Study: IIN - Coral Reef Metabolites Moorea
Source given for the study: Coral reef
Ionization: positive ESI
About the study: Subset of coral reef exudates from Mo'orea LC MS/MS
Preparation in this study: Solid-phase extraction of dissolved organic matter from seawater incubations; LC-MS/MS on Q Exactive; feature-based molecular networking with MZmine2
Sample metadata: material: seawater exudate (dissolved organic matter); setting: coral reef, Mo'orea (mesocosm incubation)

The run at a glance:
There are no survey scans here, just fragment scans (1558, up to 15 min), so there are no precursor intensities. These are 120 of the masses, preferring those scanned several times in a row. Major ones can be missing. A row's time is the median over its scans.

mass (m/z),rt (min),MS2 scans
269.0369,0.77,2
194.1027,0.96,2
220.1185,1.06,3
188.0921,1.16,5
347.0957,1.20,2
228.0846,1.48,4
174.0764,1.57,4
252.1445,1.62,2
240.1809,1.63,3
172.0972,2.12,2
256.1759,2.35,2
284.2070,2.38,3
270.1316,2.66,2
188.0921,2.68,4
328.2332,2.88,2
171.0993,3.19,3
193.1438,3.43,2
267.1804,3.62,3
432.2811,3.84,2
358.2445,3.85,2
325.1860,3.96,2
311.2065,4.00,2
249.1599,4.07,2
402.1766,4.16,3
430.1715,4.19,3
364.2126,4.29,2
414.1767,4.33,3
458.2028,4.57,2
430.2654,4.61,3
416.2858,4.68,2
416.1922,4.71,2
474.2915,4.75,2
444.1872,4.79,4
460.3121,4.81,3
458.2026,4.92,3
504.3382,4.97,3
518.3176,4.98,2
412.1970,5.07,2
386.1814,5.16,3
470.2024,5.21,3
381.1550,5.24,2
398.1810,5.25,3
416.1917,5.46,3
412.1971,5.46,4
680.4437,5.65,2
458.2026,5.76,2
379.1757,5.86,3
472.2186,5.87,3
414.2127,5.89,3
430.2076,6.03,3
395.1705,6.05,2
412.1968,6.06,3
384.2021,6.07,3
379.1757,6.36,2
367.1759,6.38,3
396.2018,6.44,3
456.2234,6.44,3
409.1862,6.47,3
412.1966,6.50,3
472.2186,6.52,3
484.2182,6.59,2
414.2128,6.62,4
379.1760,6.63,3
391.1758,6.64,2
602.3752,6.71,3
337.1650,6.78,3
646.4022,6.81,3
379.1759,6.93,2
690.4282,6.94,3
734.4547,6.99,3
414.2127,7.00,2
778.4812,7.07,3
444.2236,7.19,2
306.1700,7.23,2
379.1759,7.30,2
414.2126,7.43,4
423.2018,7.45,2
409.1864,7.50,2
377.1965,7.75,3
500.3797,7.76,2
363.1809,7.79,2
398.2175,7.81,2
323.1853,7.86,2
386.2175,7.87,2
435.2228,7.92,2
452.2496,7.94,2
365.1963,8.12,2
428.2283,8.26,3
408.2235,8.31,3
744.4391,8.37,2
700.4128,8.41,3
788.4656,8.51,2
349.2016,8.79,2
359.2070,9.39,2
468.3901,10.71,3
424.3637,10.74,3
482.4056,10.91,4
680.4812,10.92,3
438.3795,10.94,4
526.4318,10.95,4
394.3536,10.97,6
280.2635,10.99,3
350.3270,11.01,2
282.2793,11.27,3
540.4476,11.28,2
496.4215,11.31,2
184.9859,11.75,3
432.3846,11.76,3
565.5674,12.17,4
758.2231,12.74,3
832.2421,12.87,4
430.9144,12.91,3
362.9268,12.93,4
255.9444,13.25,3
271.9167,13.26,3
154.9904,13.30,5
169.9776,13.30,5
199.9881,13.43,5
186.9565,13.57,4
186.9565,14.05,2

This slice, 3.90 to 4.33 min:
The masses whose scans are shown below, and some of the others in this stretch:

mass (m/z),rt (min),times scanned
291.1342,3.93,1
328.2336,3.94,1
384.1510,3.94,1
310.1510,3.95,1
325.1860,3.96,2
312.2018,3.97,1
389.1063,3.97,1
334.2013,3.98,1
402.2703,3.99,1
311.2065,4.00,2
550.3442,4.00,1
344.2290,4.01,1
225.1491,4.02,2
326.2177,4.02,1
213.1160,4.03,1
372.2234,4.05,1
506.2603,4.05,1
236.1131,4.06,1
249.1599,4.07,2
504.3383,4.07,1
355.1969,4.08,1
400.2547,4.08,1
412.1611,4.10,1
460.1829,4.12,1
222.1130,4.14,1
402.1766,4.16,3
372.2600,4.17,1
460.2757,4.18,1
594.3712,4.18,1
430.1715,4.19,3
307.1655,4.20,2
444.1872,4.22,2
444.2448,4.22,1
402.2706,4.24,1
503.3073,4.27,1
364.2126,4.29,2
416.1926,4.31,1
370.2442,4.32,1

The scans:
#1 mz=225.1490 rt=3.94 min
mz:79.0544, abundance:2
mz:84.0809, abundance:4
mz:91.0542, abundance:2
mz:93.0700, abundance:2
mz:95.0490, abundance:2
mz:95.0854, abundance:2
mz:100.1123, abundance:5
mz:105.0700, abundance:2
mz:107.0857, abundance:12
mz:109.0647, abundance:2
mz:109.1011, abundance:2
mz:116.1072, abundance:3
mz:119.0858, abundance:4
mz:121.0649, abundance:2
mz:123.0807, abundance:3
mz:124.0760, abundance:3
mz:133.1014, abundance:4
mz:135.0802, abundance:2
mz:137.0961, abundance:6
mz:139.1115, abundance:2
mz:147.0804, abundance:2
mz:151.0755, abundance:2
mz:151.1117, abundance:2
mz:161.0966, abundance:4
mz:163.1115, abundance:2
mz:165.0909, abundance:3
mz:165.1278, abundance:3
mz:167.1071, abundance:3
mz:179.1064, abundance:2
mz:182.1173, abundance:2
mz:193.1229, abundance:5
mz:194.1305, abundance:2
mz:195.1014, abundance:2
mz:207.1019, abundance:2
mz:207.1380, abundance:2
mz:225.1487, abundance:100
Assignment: Neutral losses: H2O to 207.1380, CH4O to 193.1229, C2H6O to 179.1064, C2H4O2 to 165.1278. Fragments with one fitting formula: 167.1071 C10H15O2+, 165.1278 C11H17O+, 163.1115 C11H15O+, 151.1117 C10H15O+, 139.1115 C9H15O+, 137.0961 C9H13O+, 135.0802 C9H11O+, 133.1014 C10H13+, 123.0807 C8H11O+, 121.0649 C8H9O+, 119.0858 C9H11+, 116.1072 C6H14NO+, 109.1011 C8H13+, 109.0647 C7H9O+, 107.0857 C8H11+, 105.0700 C8H9+, 100.1123 C6H14N+, 95.0854 C7H11+, 95.0490 C6H7O+, 93.0700 C7H9+, 91.0542 C7H7+, 79.0544 C6H7+. Possible markers: 91.0542 (benzyl or tropylium).

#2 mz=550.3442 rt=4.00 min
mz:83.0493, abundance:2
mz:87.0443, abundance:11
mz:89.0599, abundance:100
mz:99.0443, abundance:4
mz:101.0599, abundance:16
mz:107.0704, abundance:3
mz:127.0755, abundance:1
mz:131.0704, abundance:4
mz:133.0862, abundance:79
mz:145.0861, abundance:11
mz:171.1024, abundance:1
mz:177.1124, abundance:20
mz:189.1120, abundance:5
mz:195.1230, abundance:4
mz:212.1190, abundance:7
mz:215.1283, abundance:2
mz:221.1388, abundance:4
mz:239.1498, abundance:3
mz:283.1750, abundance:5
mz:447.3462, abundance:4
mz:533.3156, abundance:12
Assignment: [M+NH4]+ of C23H48O13; a weak lead is OCCOCCOCCOCC(COCCOCCO)(COCCOCCO)COCCOCCO or something close to it. Confidence 0.51.
Annotated peaks:
- 283.1750: C12H27O7+
- 189.1120: C9H17O4+
- 177.1124: C8H17O4+
- 145.0861: C7H13O3+
- 133.0862: C6H13O3+
- 101.0599: C5H9O2+
- 89.0599: C4H9O2+
- 87.0443: C4H7O2+

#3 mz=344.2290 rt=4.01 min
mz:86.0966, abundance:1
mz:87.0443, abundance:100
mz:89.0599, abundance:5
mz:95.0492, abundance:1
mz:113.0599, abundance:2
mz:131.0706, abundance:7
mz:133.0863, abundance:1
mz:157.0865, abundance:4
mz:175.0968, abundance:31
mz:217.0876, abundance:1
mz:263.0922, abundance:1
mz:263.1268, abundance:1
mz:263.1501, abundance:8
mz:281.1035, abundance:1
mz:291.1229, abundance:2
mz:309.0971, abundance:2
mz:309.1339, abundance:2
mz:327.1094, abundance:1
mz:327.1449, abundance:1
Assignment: [M+NH4]+ of C14H30O8; best candidate, uncertain: heptaethylene glycol, OCCOCCOCCOCCOCCOCCOCCO. Confidence 0.69.
Annotated peaks:
- 263.1501: C12H23O6+
- 175.0968: C8H15O4+
- 131.0706: C6H11O3+
- 89.0599: C4H9O2+
- 87.0443: C4H7O2+
Chance of each structure for C14H30O8 [M+NH4]+:
- heptaethylene glycol, OCCOCCOCCOCCOCCOCCOCCO (69%)
- other (31%)

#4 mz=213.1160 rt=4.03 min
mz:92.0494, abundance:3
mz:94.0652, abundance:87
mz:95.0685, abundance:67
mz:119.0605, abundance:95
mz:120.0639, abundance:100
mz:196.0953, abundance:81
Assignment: Fragments with one fitting formula: 94.0652 C6H8N+.

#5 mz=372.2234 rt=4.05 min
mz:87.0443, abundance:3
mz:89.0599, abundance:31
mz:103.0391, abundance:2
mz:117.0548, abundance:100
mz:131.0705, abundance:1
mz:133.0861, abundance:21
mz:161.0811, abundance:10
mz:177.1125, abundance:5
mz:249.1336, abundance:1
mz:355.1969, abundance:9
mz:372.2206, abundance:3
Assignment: Likely COC(=O)COCCOCCOCCOCCOCCOCCO (C15H30O9, [M+NH4]+). Confidence 0.73. Class: Carboxylic acids and derivatives.
Annotated peaks:
- 372.2206: precursor
- 355.1969: C15H31O9+ (loss of NH3)
- 177.1125: C8H17O4+ (piece *CCOCCOCCOCCO)
- 161.0811: C7H13O4+
- 133.0861: C6H13O3+ (piece *CCOCCOCCO)
- 117.0548: C5H9O3+
- 89.0599: C4H9O2+ (piece *CCOCCO)
Chance of each structure for C15H30O9 [M+NH4]+:
- COC(=O)COCCOCCOCCOCCOCCOCCO (73%)
- O=C(O)CCOCCOCCOCCOCCOCCOCCO (5%)
- other (22%)

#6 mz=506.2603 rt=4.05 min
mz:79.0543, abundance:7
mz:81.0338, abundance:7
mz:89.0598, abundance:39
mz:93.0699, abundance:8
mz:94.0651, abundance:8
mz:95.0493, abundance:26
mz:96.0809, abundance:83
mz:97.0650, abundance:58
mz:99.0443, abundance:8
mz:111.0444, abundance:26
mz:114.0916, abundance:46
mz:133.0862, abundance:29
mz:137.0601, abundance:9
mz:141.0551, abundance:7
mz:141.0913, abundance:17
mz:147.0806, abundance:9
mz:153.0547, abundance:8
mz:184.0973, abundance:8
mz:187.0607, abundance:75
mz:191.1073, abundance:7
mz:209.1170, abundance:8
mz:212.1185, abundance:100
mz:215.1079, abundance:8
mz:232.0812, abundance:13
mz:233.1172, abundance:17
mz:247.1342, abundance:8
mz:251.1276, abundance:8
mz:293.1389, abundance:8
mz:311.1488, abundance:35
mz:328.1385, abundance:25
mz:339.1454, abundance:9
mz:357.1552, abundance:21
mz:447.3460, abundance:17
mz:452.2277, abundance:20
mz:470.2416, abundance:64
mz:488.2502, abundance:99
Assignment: Likely formula C23H39NO11 ([M+H]+, ion C23H40NO11+). Confidence 0.96.
Annotated peaks:
- 488.2502: C23H38NO10+ (loss of H2O)
- 452.2277: C23H34NO8+ (loss of 3 H2O)
- 357.1552: C17H25O8+
- 328.1385: C15H22NO7+
- 311.1488: C16H23O6+
- 251.1276: C14H19O4+
- 233.1172: C14H17O3+
- 232.0812: C9H14NO6+
- 215.1079: C14H15O2+
- 209.1170: C12H17O3+
- 191.1073: C12H15O2+
- 187.0607: C8H11O5+
- 184.0973: C9H14NO3+
- 153.0547: C8H9O3+
- 147.0806: C10H11O+
- 141.0913: C8H13O2+
- 141.0551: C7H9O3+
- 137.0601: C8H9O2+
- 133.0862: C6H13O3+
- 114.0916: C6H12NO+
- 111.0444: C6H7O2+
- 99.0443: C5H7O2+
- 97.0650: C6H9O+
- 96.0809: C6H10N+
- 95.0493: C6H7O+
- 94.0651: C6H8N+
- 93.0699: C7H9+
- 89.0598: C4H9O2+
- 81.0338: C5H5O+
- 79.0543: C6H7+

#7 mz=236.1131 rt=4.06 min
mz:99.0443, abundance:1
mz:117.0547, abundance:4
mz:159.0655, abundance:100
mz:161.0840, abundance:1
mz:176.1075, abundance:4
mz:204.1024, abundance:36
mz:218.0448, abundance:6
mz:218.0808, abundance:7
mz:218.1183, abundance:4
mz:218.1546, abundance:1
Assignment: Likely triacetin, CC(=O)OCC(COC(C)=O)OC(C)=O (C9H14O6, [M+NH4]+). This scan alone may not settle the call. Confidence 0.74.
Annotated peaks:
- 159.0655: C7H11O4+ (loss of C2H7NO2)
Chance of each structure for C9H14O6 [M+NH4]+:
- triacetin, CC(=O)OCC(COC(C)=O)OC(C)=O (74%)
- 1,1-diacetyloxypropan-2-yl acetate, CC(=O)OC(C)C(OC(C)=O)OC(C)=O (5%)
- [2-acetyloxy-2-(2-oxopropoxy)ethyl] acetate, CC(=O)COC(COC(C)=O)OC(C)=O (4%)
- other (17%)

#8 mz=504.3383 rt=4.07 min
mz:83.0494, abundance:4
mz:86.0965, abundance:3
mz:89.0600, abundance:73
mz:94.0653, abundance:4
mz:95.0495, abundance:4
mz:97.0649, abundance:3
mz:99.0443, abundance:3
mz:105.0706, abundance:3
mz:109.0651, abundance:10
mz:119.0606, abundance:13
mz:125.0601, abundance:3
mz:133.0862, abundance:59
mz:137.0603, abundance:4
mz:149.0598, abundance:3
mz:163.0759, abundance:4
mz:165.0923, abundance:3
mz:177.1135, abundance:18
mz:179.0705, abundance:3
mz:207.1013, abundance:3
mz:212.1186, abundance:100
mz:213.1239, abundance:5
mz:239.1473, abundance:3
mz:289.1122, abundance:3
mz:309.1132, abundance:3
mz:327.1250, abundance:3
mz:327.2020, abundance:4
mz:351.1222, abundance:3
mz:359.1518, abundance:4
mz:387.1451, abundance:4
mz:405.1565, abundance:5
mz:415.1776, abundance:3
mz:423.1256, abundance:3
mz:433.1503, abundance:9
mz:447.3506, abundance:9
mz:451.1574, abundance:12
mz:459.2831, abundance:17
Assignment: Ion formula probably C22H50NO11+.

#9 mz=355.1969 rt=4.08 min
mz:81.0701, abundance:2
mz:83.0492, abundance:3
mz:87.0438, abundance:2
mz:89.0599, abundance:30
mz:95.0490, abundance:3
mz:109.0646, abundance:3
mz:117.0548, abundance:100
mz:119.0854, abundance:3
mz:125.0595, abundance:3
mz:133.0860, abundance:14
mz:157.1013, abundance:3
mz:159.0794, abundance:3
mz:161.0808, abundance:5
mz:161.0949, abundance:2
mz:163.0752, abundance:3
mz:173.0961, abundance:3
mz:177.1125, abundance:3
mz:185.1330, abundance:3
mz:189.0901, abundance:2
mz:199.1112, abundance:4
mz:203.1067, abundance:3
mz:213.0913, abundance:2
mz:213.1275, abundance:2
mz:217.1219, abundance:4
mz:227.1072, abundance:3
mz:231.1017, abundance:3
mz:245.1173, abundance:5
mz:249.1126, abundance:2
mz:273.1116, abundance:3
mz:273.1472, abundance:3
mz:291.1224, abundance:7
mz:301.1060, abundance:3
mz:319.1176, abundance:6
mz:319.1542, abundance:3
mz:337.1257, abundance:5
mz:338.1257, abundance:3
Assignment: Comes out with scan 5, and the two masses fit one molecule, C15H30O9, as [M+NH4]+ there and [M+H]+ here. [M+H]+ of C15H30O9; a weak lead is COC(=O)COCCOCCOCCOCCOCCOCCO or something close to it. Confidence 0.51. Class: Carboxylic acids and derivatives.
Annotated peaks:
- 161.0808: C7H13O4+
- 133.0860: C6H13O3+
- 117.0548: C5H9O3+
- 89.0599: C4H9O2+
Chance of each structure for C15H30O9 [M+H]+:
- COC(=O)COCCOCCOCCOCCOCCOCCO (27%)
- other (73%)

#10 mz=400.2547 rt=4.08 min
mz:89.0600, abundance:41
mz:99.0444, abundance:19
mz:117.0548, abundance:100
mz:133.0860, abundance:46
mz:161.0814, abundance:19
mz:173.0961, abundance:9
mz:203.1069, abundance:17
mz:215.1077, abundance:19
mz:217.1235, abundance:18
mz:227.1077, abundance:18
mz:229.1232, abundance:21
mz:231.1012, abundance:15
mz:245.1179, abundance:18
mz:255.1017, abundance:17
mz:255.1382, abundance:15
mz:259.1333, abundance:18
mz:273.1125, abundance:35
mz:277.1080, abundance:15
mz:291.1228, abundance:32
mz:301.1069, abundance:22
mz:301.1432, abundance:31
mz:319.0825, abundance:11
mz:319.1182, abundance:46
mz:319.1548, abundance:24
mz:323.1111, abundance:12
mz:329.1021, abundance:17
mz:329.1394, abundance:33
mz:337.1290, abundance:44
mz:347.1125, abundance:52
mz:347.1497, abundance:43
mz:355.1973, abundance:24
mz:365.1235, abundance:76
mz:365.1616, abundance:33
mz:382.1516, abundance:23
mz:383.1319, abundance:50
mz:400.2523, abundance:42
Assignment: Ion formula probably C17H38NO9+. Some main peaks are unassigned, so the spectrum may be mixed.

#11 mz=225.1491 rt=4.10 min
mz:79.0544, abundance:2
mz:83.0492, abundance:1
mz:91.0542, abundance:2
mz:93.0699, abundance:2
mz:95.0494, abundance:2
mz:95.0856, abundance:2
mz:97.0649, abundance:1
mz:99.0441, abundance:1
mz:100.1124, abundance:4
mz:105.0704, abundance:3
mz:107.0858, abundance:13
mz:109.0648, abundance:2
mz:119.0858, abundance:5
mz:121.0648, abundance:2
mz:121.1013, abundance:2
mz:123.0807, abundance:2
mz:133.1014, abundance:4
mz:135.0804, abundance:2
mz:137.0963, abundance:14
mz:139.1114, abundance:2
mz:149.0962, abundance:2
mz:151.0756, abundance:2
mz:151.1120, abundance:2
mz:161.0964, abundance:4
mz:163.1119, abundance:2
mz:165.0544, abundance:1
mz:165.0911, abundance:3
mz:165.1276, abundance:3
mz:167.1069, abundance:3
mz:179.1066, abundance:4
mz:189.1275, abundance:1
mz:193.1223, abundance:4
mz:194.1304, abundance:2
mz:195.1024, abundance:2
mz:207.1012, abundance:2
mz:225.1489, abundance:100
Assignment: Likely formula C13H20O3 ([M+H]+, ion C13H21O3+). Confidence 0.86.
Annotated peaks:
- 225.1489: precursor
- 195.1024: C11H15O3+ (loss of C2H6)
- 194.1304: C12H18O2+•
- 193.1223: C12H17O2+ (loss of CH4O)
- 189.1275: C13H17O+ (loss of 2 H2O)
- 179.1066: C11H15O2+ (loss of C2H6O)
- 167.1069: C10H15O2+ (loss of C3H6O)
- 165.1276: C11H17O+ (loss of C2H4O2)
- 165.0911: C10H13O2+ (loss of C3H8O)
- 163.1119: C11H15O+ (loss of C2H6O2)
- 161.0964: C11H13O+
- 151.1120: C10H15O+ (loss of C3H6O2)
- 151.0756: C9H11O2+ (loss of C4H10O)
- 149.0962: C10H13O+ (loss of C3H8O2)
- 139.1114: C9H15O+ (loss of C4H6O2)
- 137.0963: C9H13O+ (loss of C4H8O2)
- 135.0804: C9H11O+ (loss of C4H10O2)
- 133.1014: C10H13+ (loss of C3H8O3)
- 123.0807: C8H11O+
- 121.1013: C9H13+
- 121.0648: C8H9O+
- 119.0858: C9H11+
- 109.0648: C7H9O+
- 107.0858: C8H11+
- 105.0704: C8H9+
- 99.0441: C5H7O2+
- 97.0649: C6H9O+
- 95.0856: C7H11+
- 95.0494: C6H7O+
- 93.0699: C7H9+
- 91.0542: C7H7+
- 83.0492: C5H7O+
- 79.0544: C6H7+

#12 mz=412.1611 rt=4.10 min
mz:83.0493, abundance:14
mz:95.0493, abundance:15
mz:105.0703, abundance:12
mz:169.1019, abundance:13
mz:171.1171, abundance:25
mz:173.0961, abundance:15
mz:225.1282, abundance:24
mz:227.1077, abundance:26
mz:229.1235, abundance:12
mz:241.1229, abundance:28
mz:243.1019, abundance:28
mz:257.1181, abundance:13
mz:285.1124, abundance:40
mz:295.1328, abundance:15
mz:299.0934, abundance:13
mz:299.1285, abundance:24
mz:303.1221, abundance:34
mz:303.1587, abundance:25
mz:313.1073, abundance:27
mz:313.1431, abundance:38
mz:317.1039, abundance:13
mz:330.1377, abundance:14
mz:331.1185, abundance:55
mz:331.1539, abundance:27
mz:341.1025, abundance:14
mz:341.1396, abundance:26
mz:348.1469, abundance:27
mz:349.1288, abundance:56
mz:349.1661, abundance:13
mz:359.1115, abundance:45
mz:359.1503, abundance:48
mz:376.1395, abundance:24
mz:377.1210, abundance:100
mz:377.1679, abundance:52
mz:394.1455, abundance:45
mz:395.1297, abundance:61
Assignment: The ion is C19H26NO9+.

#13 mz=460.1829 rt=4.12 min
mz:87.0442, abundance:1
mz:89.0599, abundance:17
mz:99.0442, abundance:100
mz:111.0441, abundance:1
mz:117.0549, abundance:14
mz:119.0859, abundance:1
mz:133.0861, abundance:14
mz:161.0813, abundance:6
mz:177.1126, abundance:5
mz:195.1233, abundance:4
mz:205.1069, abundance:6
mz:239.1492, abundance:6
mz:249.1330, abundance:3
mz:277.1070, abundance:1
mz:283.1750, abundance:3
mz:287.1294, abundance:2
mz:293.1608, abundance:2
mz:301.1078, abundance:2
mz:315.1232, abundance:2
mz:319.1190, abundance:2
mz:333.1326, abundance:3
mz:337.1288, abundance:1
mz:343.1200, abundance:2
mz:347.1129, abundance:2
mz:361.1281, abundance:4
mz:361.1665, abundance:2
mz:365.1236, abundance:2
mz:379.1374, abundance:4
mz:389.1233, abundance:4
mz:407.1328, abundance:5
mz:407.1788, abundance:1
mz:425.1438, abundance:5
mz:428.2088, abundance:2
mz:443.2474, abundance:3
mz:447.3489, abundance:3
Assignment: Likely formula C20H26O11 ([M+NH4]+, ion C20H30NO11+). Confidence 0.86.
Annotated peaks:
- 425.1438: C20H25O10+ (loss of H2O + NH3)
- 389.1233: C20H21O8+
- 239.1492: C10H23O6+
- 205.1069: C9H17O5+
- 177.1126: C8H17O4+
- 161.0813: C7H13O4+
- 133.0861: C6H13O3+
- 117.0549: C5H9O3+
- 99.0442: C5H7O2+
- 89.0599: C4H9O2+

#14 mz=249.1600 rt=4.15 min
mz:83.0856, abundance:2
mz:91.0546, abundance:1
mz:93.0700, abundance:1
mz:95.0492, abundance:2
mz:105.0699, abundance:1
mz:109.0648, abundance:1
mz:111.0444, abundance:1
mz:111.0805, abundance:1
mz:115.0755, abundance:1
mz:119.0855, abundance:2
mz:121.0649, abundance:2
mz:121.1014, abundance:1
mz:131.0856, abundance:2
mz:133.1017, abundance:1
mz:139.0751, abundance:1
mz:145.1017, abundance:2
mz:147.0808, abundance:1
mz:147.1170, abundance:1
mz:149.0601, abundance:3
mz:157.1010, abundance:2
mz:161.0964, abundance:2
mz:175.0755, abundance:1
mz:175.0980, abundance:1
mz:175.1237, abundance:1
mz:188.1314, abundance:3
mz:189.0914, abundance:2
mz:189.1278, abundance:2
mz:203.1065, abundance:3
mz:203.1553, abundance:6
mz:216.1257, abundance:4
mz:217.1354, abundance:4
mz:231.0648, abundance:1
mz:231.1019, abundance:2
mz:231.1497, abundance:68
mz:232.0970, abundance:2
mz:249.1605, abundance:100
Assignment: The ion is C14H21N2O2+. Confidence 0.97.
Annotated peaks:
- 249.1605: precursor
- 231.1497: C14H19N2O+ (loss of H2O)
- 203.1553: C13H19N2+ (loss of CH2O2)
- 203.1065: C13H15O2+ (loss of CH6N2)

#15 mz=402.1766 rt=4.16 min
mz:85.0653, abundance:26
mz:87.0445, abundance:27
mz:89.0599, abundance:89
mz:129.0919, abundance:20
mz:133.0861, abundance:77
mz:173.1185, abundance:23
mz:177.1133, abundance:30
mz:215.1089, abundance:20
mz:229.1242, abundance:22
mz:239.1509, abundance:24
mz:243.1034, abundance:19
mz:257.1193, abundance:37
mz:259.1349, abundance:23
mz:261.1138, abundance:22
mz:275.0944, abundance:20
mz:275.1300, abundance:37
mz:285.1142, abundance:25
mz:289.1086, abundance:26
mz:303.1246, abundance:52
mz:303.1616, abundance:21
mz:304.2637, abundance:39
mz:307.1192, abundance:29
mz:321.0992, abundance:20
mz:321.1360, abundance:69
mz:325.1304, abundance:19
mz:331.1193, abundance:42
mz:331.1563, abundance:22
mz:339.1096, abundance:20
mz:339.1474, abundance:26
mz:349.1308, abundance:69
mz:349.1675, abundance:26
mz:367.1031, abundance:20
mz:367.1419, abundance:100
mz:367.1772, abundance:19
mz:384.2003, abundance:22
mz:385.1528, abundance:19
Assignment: The ion is C18H28NO9+. This scan alone may not settle the call.

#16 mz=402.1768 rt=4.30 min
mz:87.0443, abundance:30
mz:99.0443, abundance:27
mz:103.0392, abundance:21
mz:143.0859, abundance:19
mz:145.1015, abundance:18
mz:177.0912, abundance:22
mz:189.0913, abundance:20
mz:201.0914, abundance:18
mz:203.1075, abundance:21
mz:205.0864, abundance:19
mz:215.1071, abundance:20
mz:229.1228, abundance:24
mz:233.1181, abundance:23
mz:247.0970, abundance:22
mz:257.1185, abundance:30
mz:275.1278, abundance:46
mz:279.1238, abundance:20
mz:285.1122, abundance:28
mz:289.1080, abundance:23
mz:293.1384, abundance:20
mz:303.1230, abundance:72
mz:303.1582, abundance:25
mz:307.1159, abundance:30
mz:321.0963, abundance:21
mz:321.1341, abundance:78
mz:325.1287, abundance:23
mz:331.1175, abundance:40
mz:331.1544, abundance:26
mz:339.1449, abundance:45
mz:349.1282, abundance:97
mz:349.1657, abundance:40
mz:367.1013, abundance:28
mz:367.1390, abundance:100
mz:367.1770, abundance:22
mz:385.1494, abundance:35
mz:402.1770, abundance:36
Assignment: Likely formula C18H24O9 ([M+NH4]+, ion C18H28NO9+). Confidence 0.95.
Annotated peaks:
- 402.1770: precursor
- 385.1494: C18H25O9+ (loss of NH3)
- 367.1390: C18H23O8+ (loss of H2O + NH3)
- 349.1282: C18H21O7+ (loss of 2 H2O + NH3)
- 339.1449: C17H23O7+ (loss of CH5NO2)
- 331.1175: C18H19O6+
- 325.1287: C16H21O7+ (loss of C2H7NO2)
- 321.1341: C17H21O6+
- 321.0963: C16H17O7+
- 303.1230: C17H19O5+
- 293.1384: C16H21O5+
- 289.1080: C16H17O5+
- 285.1122: C17H17O4+
- 279.1238: C15H19O5+
- 275.1278: C16H19O4+
- 257.1185: C16H17O3+
- 233.1181: C14H17O3+
- 229.1228: C15H17O2+
- 215.1071: C14H15O2+
- 205.0864: C12H13O3+
- 203.1075: C13H15O2+
- 201.0914: C13H13O2+
- 189.0913: C12H13O2+
- 177.0912: C11H13O2+
- 145.1015: C11H13+
- 143.0859: C11H11+
- 103.0392: C4H7O3+
- 99.0443: C5H7O2+
- 87.0443: C4H7O2+

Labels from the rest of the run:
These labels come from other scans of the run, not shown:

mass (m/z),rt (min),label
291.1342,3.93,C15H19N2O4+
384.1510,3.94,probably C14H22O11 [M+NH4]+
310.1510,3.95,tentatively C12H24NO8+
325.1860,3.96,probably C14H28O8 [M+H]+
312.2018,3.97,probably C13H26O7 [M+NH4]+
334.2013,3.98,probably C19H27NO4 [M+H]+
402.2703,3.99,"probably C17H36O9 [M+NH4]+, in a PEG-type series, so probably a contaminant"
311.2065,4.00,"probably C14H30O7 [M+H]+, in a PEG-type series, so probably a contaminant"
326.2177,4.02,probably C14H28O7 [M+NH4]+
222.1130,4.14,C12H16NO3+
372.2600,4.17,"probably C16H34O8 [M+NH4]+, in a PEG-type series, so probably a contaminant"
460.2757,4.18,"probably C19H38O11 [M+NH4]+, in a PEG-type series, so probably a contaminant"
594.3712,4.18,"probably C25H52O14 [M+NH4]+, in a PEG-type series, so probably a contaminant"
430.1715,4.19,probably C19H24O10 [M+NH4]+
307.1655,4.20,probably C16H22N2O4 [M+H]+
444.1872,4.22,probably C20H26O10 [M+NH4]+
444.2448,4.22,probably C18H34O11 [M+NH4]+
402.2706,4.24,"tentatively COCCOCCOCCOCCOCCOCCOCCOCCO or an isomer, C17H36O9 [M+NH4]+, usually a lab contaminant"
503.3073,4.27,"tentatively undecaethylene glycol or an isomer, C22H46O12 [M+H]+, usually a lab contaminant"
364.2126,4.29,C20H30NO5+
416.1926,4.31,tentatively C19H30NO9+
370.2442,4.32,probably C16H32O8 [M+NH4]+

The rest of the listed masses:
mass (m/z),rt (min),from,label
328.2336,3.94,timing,"probably [M+NH4]+ of the molecule that gives 311.2065 (C14H30O7), in a PEG-type series, so probably a contaminant"
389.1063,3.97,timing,probably [M+Na]+ of the molecule that gives 384.1510 (C14H22O11)
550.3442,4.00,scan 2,"tentatively OCCOCCOCCOCC(COCCOCCO)(COCCOCCO)COCCOCCO or an isomer, C23H48O13 [M+NH4]+, usually a lab contaminant"
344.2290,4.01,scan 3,"tentatively heptaethylene glycol, C14H30O8 [M+NH4]+, usually a lab contaminant"
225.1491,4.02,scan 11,probably C13H20O3 [M+H]+
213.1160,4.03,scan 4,not assigned
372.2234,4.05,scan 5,"likely COC(=O)COCCOCCOCCOCCOCCOCCO, C15H30O9 [M+NH4]+, usually a lab contaminant"
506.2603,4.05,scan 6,probably C23H39NO11 [M+H]+
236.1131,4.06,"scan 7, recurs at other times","likely triacetin, C9H14O6 [M+NH4]+ (perhaps background, or a peak's tail)"
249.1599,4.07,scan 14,C14H21N2O2+
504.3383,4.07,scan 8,"tentatively C22H50NO11+, in a PEG-type series, so probably a contaminant"
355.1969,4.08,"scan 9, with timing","probably [M+H]+ of the molecule that gives 372.2234 (likely COC(=O)COCCOCCOCCOCCOCCOCCO), usually a lab contaminant"
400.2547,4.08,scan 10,tentatively C17H38NO9+ (the spectrum may be mixed)
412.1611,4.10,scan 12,probably C19H26NO9+
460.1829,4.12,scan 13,probably C20H26O11 [M+NH4]+
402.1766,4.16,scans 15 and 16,probably C18H24O9 [M+NH4]+

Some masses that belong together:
- At 3.94 min, 2 masses probably come from one molecule, C14H22O11: 384.1510 [M+NH4]+ and 389.1063 [M+Na]+.
- At 4.00 min, 2 masses probably come from one molecule, C14H30O7, in a PEG-type series, so probably a contaminant: 311.2065 [M+H]+ and 328.2336 [M+NH4]+.
- At 4.05 min, 2 masses probably come from one molecule, likely COC(=O)COCCOCCOCCOCCOCCOCCO (C15H30O9), usually a lab contaminant: 372.2234 [M+NH4]+ and 355.1969 [M+H]+.